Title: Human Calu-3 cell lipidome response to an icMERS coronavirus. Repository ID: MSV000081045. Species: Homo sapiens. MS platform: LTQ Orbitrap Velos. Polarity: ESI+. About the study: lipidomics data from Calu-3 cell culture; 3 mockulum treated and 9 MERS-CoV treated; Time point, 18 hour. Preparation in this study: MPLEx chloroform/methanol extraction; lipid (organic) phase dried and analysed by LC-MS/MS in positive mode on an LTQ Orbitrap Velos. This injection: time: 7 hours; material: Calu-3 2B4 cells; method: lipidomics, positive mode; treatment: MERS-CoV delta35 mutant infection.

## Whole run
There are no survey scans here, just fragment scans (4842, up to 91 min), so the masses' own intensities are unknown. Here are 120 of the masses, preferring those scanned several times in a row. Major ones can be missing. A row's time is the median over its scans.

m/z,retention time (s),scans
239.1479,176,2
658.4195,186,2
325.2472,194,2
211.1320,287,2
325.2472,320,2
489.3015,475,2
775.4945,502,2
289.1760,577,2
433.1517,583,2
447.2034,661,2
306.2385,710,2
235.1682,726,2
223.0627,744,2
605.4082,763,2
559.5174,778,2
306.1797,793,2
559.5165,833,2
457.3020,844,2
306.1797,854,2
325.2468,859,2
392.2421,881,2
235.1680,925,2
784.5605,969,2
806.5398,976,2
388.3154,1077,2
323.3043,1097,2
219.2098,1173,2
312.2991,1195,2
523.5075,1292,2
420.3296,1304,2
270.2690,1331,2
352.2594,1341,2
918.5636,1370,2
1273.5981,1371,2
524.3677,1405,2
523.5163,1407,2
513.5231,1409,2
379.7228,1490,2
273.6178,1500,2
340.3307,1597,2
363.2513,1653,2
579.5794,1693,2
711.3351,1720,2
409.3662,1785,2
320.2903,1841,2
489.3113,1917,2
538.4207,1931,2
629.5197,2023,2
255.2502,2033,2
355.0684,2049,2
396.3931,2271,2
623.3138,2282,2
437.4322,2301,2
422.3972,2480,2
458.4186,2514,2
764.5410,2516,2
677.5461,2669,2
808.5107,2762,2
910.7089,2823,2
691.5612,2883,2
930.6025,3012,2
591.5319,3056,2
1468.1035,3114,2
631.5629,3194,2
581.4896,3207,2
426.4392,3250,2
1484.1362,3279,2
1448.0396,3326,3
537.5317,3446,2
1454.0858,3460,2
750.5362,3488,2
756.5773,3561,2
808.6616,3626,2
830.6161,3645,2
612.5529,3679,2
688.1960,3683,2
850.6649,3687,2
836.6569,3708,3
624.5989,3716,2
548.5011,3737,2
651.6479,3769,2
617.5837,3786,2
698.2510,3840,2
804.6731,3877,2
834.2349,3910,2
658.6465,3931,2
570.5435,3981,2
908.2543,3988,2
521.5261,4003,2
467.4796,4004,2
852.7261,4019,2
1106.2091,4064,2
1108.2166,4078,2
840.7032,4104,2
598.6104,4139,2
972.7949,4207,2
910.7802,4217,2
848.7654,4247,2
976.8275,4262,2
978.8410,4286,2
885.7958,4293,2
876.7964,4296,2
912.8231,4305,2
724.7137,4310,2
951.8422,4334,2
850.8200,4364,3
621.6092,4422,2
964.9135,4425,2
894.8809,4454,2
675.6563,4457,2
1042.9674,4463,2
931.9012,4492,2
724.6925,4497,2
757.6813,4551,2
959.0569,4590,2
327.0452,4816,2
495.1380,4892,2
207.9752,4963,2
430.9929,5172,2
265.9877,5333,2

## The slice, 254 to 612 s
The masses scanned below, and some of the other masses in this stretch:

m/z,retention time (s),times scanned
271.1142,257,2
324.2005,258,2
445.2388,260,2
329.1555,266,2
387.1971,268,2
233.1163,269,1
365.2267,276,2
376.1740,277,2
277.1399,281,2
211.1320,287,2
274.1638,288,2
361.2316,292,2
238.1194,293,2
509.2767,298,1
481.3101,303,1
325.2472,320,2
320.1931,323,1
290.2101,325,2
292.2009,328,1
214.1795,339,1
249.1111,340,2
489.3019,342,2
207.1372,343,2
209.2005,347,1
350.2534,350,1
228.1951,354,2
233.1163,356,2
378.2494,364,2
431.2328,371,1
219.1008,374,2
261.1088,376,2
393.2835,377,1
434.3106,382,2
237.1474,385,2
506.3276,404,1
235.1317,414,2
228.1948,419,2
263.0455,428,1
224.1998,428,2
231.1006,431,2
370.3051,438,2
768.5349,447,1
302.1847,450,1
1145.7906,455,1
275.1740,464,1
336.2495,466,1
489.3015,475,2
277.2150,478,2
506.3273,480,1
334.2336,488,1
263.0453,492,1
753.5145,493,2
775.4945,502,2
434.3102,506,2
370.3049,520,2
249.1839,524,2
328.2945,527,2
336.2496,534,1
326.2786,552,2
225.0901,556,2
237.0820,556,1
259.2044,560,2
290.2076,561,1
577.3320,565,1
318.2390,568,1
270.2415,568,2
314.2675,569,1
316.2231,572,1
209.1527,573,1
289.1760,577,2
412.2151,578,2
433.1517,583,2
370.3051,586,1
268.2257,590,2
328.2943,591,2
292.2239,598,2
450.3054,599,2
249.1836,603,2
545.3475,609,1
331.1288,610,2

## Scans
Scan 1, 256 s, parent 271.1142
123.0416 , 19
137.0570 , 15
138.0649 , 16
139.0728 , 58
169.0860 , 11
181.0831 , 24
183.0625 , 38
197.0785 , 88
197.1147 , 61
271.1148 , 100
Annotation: Ion formula probably C11H20NaO6+. The call may need more than this one scan. Estimated probability 0.62.
Peak formulas, by exact mass: 123.0416 = C5H8NaO2+; 137.0570 = C6H10NaO2+; 139.0728 = C6H12NaO2+; 169.0860 = C9H13O3+; 181.0831 = C8H14NaO3+ (loss of C3H6O3); 183.0625 = C7H12NaO4+ (loss of C4H8O2); 197.0785 = C8H14NaO4+ (loss of C3H6O2); 197.1147 = C9H18NaO3+ (loss of C2H2O3); 271.1148 = precursor

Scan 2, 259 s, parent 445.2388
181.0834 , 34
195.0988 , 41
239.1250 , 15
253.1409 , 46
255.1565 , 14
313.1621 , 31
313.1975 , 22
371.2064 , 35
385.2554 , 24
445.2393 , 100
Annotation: Ion formula probably C20H38NaO9+. Estimated probability 0.69.
Peak formulas, by exact mass: 181.0834 = C8H14NaO3+; 195.0988 = C9H16NaO3+; 239.1250 = C11H20NaO4+; 253.1409 = C12H22NaO4+; 255.1565 = C12H24NaO4+; 313.1621 = C14H26NaO6+; 313.1975 = C15H30NaO5+; 371.2064 = C19H31O7+; 445.2393 = precursor

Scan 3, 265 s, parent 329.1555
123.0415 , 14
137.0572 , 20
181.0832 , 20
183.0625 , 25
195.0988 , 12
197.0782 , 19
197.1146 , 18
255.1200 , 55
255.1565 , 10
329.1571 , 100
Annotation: Ranked ion formulas (unconfirmed): C14H26NaO7+, score 0.16. Losses from the precursor: C2H2O3 to 255.1565, C5H8O4 to 197.1146.

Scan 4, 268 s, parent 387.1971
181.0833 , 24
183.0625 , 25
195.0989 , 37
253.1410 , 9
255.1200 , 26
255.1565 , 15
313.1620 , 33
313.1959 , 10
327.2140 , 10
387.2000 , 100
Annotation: Ion C17H32NaO8+, likely [M+Na]+ of C17H32O8; structure open. Estimated probability 0.85.
Peak formulas, by exact mass: 181.0833 = C8H14NaO3+; 183.0625 = C7H12NaO4+; 195.0989 = C9H16NaO3+; 253.1410 = C12H22NaO4+; 255.1200 = C11H20NaO5+; 255.1565 = C12H24NaO4+; 313.1620 = C14H26NaO6+ (loss of C3H6O2); 387.2000 = precursor

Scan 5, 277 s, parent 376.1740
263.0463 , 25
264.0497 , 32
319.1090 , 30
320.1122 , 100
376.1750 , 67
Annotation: Ion formula probably C20H26NO6+. This scan alone may not settle the call. Estimated probability 0.76.
Peak formulas, by exact mass: 264.0497 = C12H10NO6+; 320.1122 = C16H18NO6+ (loss of C4H8); 376.1750 = precursor

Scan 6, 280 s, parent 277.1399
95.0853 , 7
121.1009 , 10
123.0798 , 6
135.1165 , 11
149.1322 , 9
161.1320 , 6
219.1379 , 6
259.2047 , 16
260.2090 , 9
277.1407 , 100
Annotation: Ion formula probably C14H22NaO4+. This scan alone may not settle the call. Estimated probability 0.73.
Peak formulas, by exact mass: 95.0853 = C7H11+; 121.1009 = C9H13+; 123.0798 = C8H11O+; 135.1165 = C10H15+; 149.1322 = C11H17+; 161.1320 = C12H17+; 219.1379 = C14H19O2+; 277.1407 = precursor

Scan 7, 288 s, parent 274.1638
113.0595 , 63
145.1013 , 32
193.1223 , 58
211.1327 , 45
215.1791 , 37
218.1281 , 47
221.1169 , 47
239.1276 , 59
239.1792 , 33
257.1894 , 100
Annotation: Composition C13H24NO5+; not identified further. Estimated probability 0.94.
Peak formulas, by exact mass: 113.0595 = C6H9O2+; 145.1013 = C11H13+; 193.1223 = C12H17O2+; 211.1327 = C12H19O3+ (loss of CH5NO2); 221.1169 = C13H17O3+ (loss of 2 H2O + NH3); 239.1276 = C13H19O4+ (loss of H2O + NH3)

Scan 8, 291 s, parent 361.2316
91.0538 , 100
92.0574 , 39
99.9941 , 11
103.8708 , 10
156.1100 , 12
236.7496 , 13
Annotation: Ranked ion formulas (unconfirmed): C17H33N2O6+, score 0.08. Small ions: 91.0538 C7H7+. Often a marker: 91.0538 (benzyl or tropylium); isomers are possible.

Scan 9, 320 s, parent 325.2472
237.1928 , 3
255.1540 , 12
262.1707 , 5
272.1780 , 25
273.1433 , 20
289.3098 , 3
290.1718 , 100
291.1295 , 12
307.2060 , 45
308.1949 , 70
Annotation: Ion formula probably C18H33N2O3+. This scan alone may not settle the call. Some main peaks are unassigned, so the spectrum may be mixed.

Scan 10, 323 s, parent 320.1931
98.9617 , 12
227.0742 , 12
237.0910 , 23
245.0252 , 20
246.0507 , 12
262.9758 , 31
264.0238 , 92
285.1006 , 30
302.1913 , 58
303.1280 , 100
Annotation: No confident match or formula.

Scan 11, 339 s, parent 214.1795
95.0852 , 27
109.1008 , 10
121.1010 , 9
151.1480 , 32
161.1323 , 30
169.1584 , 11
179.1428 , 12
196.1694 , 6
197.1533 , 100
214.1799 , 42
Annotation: Composition C12H24NO2+; not identified further. Estimated probability 0.99.
Peak formulas, by exact mass: 95.0852 = C7H11+; 109.1008 = C8H13+; 121.1010 = C9H13+; 151.1480 = C11H19+ (loss of CH5NO2); 161.1323 = C12H17+ (loss of 2 H2O + NH3); 169.1584 = C11H21O+ (loss of CH3NO); 179.1428 = C12H19O+ (loss of H2O + NH3); 196.1694 = C12H22NO+ (loss of H2O); 197.1533 = C12H21O2+ (loss of NH3); 214.1799 = precursor

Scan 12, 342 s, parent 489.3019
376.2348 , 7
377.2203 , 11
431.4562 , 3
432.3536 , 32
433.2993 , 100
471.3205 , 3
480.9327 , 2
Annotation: Ion formula probably C29H44O4P+. The selected precursor is its M+2 isotope peak.

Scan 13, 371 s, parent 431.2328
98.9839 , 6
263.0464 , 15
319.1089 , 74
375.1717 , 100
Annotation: Ranked ion formulas (unconfirmed): C25H36O4P+, score 0.28. Losses from the precursor: C4H8 to 375.1717.

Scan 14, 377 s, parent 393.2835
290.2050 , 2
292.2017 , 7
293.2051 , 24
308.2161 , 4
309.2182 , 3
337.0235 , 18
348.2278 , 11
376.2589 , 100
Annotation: Ranked ion formulas (unconfirmed): C21H37N4O3+, score 0.97. Top candidate: [M+H]+ of C21H36N4O3. If C21H37N4O3+: assigned product ions: 376.2589 C21H34N3O3+, 348.2278 C19H30N3O3+, 292.2017 C16H26N3O2+. Losses from the precursor: NH3 to 376.2589, C2H7N to 348.2278.

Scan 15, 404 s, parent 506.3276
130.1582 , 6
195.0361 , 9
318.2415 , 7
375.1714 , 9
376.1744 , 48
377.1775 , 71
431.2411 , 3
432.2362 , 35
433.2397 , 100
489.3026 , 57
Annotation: Ranked ion formulas (unconfirmed): C29H48NO4S+, score 0.54. If C29H48NO4S+: fragment formulas: 489.3026 C29H45O4S+, 433.2397 C25H37O4S+, 377.1775 C21H29O4S+, 318.2415 C20H32NO2+, 130.1582 C8H20N+. Losses from the precursor: NH3 to 489.3026.

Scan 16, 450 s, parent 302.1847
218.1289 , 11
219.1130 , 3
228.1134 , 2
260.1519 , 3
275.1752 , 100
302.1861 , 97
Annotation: Ion C17H24N3O2+, likely [M+H]+ of C17H23N3O2; structure open. Estimated probability 0.95.
Peak formulas, by exact mass: 218.1289 = C12H16N3O+ (loss of C5H8O); 275.1752 = C16H23N2O2+ (loss of HCN); 302.1861 = precursor

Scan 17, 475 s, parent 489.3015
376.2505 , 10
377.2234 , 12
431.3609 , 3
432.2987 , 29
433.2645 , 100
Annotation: Ion C29H44O4P+, likely [M+H]+ of C29H43O4P; structure open. The selected precursor is its M+2 isotope peak. Estimated probability 0.80.

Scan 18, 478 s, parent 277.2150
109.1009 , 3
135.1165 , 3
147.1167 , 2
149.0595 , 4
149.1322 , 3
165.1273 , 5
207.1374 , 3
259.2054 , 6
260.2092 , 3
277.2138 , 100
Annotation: Composition C18H29O2+; not identified further. Estimated probability 1.00.
Peak formulas, by exact mass: 109.1009 = C8H13+; 135.1165 = C10H15+; 147.1167 = C11H15+; 149.0595 = C9H9O2+; 149.1322 = C11H17+; 165.1273 = C11H17O+; 207.1374 = C13H19O2+ (loss of C5H10); 259.2054 = C18H27O+ (loss of H2O); 277.2138 = precursor

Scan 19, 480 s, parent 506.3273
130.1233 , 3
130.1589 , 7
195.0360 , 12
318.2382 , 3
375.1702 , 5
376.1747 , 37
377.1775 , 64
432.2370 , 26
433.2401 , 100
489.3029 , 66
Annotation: Losses from the precursor: NH3 to 489.3029. Small ions: 130.1589 C8H20N+.

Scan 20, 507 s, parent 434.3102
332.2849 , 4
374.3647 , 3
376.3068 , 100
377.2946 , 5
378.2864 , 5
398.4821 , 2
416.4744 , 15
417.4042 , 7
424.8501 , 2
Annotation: Ranked ion formulas (unconfirmed): C22H44NO7+, score 0.10.

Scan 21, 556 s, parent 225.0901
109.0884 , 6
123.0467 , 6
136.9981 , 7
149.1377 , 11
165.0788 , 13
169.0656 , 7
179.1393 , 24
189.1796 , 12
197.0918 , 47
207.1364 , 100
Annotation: Composition C15H13O2+; not identified further. This scan alone may not settle the call. Some main peaks are unassigned, so the spectrum may be mixed.

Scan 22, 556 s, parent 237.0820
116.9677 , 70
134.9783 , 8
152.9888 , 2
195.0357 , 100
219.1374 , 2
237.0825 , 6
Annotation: Likely inorganic or metal-containing ion. Estimated probability 0.93.

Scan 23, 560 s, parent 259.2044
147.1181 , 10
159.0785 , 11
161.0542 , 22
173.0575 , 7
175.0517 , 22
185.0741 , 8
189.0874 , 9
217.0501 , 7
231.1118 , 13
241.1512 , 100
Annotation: Composition C18H27O+; not identified further. This scan alone may not settle the call. Some main peaks are unassigned, so the spectrum may be mixed.

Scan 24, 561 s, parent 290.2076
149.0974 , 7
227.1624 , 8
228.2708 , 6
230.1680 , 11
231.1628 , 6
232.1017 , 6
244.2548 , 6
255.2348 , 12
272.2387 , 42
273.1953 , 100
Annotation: Composition C16H29NNaO2+; not identified further. This ion alone may not settle the call. Some main peaks are unassigned, so the spectrum may be mixed.

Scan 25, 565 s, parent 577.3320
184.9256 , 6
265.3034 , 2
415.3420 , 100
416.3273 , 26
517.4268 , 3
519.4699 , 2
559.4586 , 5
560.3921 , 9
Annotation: Ion C30H50NaO9+, likely [M+Na]+ of C30H50O9; structure open. This scan alone may not settle the call. Estimated probability 0.92.
Peak formulas, by exact mass: 415.3420 = C24H47O5+
Chance of each structure for C30H50O9 [M+Na]+: CC(CCC(=O)OC1OC(CO)C(O)C(O)C1O)C1CCC2C3C(O)CC4CC(O)CCC4(C)C3CCC12C 0.09; deoxycholayl-24-galactoside, CC(CCC(=O)OC1OC(CO)C(O)C(O)C1O)C1CCC2C3CCC4CC(O)CCC4(C)C3CC(O)C12C 0.04; not listed 0.87

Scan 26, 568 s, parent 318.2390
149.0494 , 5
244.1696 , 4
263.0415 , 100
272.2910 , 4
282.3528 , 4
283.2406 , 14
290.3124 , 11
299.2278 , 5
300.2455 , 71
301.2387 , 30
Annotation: Ion formula probably C18H33NNaO2+. This ion alone may not settle the call.

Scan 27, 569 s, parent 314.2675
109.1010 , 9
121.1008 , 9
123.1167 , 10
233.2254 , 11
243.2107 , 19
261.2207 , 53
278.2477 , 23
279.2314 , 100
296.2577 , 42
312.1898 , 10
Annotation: Composition C18H36NO3+; not identified further. Estimated probability 1.00.
Peak formulas, by exact mass: 109.1010 = C8H13+; 121.1008 = C9H13+; 123.1167 = C9H15+; 233.2254 = C17H29+; 243.2107 = C18H27+; 261.2207 = C18H29O+ (loss of 2 H2O + NH3); 278.2477 = C18H32NO+ (loss of 2 H2O); 279.2314 = C18H31O2+ (loss of H2O + NH3); 296.2577 = C18H34NO2+ (loss of H2O)

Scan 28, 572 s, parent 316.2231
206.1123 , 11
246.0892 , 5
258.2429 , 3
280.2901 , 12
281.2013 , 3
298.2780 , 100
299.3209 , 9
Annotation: Composition C18H31NNaO2+; not identified further. This ion alone may not settle the call. Some main peaks are unassigned, so the spectrum may be mixed.

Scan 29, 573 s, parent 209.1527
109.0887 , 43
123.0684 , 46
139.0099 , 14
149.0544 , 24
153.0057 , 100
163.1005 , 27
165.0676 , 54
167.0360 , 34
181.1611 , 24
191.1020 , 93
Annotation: Composition C13H21O2+; not identified further. This scan alone may not settle the call. Some main peaks are unassigned, so the spectrum may be mixed.

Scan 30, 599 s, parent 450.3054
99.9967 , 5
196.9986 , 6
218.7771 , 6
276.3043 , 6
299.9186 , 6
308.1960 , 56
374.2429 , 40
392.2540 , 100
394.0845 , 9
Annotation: Not annotated.

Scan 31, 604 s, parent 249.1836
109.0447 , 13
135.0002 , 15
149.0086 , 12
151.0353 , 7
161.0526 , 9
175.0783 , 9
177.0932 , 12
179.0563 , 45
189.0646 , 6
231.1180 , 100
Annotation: Composition C16H25O2+; not identified further. This scan alone may not settle the call. Some main peaks are unassigned, so the spectrum may be mixed.

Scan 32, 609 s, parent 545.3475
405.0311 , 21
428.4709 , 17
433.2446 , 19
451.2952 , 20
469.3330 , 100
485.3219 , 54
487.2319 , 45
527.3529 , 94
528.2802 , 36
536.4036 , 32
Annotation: Ion formula probably C31H50N2O4P+. This ion alone may not settle the call.

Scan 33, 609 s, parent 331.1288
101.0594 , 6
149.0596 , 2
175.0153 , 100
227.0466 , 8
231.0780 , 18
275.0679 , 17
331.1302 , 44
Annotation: Ion formula probably C15H24O6P+. Estimated probability 0.50.
Peak formulas, by exact mass: 101.0594 = C5H9O2+; 175.0153 = C6H8O4P+; 227.0466 = C10H12O4P+; 231.0780 = C10H16O4P+; 275.0679 = C11H16O6P+ (loss of C4H8); 331.1302 = precursor
Chance of each structure for C15H23O6P [M+H]+: CCCCOP(=O)(OCC1(CO)COC1)Oc1ccccc1 (in silico) 0.15; not listed 0.85

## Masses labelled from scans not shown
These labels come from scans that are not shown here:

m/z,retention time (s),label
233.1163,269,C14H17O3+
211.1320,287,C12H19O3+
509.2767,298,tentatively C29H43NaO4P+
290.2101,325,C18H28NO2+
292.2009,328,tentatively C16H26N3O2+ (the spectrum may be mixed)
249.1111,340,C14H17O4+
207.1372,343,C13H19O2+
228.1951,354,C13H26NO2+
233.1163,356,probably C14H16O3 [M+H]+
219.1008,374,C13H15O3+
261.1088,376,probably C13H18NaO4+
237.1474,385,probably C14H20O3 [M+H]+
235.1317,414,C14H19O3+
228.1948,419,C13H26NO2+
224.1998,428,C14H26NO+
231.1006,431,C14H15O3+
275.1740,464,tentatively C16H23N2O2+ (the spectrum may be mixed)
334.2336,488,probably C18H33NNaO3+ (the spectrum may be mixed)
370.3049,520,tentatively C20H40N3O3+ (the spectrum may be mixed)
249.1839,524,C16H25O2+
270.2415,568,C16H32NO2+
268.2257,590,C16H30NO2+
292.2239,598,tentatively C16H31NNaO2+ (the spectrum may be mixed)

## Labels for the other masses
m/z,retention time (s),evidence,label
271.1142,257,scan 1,tentatively C11H20NaO6+
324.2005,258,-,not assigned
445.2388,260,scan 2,tentatively C20H38NaO9+
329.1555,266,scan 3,not assigned
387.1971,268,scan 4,probably C17H32O8 [M+Na]+
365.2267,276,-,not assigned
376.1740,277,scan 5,tentatively C20H26NO6+
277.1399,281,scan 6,tentatively C14H22NaO4+
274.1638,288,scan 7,C13H24NO5+
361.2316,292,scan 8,not assigned
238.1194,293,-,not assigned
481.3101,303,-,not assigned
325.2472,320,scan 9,tentatively C18H33N2O3+ (the spectrum may be mixed)
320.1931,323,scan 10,not assigned
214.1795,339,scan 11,C12H24NO2+
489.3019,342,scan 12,perhaps an isotope peak of C29H44O4P+
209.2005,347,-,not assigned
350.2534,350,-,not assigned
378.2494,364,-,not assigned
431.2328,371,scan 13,not assigned
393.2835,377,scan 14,not assigned
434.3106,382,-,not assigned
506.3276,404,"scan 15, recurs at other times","not assigned (perhaps background, or a peak's tail)"
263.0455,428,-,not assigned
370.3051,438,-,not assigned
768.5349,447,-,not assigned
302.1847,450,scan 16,probably C17H23N3O2 [M+H]+
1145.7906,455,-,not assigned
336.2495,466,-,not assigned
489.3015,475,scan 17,perhaps an isotope peak of C29H44O4P+
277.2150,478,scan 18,C18H29O2+
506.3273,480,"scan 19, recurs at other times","not assigned (perhaps background, or a peak's tail)"
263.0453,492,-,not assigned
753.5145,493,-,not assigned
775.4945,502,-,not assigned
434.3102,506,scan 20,not assigned
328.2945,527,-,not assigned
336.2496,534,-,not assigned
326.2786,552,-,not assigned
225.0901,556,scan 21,probably C15H13O2+ (the spectrum may be mixed)
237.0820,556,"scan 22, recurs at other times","probably an inorganic or metal-containing ion (perhaps background, or a peak's tail)"
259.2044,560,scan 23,probably C18H27O+ (the spectrum may be mixed)
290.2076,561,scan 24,probably C16H29NNaO2+ (the spectrum may be mixed)
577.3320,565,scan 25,probably C30H50O9 [M+Na]+
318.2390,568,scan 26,tentatively C18H33NNaO2+
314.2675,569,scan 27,C18H36NO3+
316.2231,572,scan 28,probably C18H31NNaO2+ (the spectrum may be mixed)
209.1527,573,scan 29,probably C13H21O2+ (the spectrum may be mixed)
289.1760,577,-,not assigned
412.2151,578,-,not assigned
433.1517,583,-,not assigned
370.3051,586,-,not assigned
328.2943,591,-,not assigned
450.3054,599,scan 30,not assigned
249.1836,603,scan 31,probably C16H25O2+ (the spectrum may be mixed)
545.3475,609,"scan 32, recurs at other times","tentatively C31H50N2O4P+ (perhaps background, or a peak's tail)"
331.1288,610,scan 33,tentatively C15H24O6P+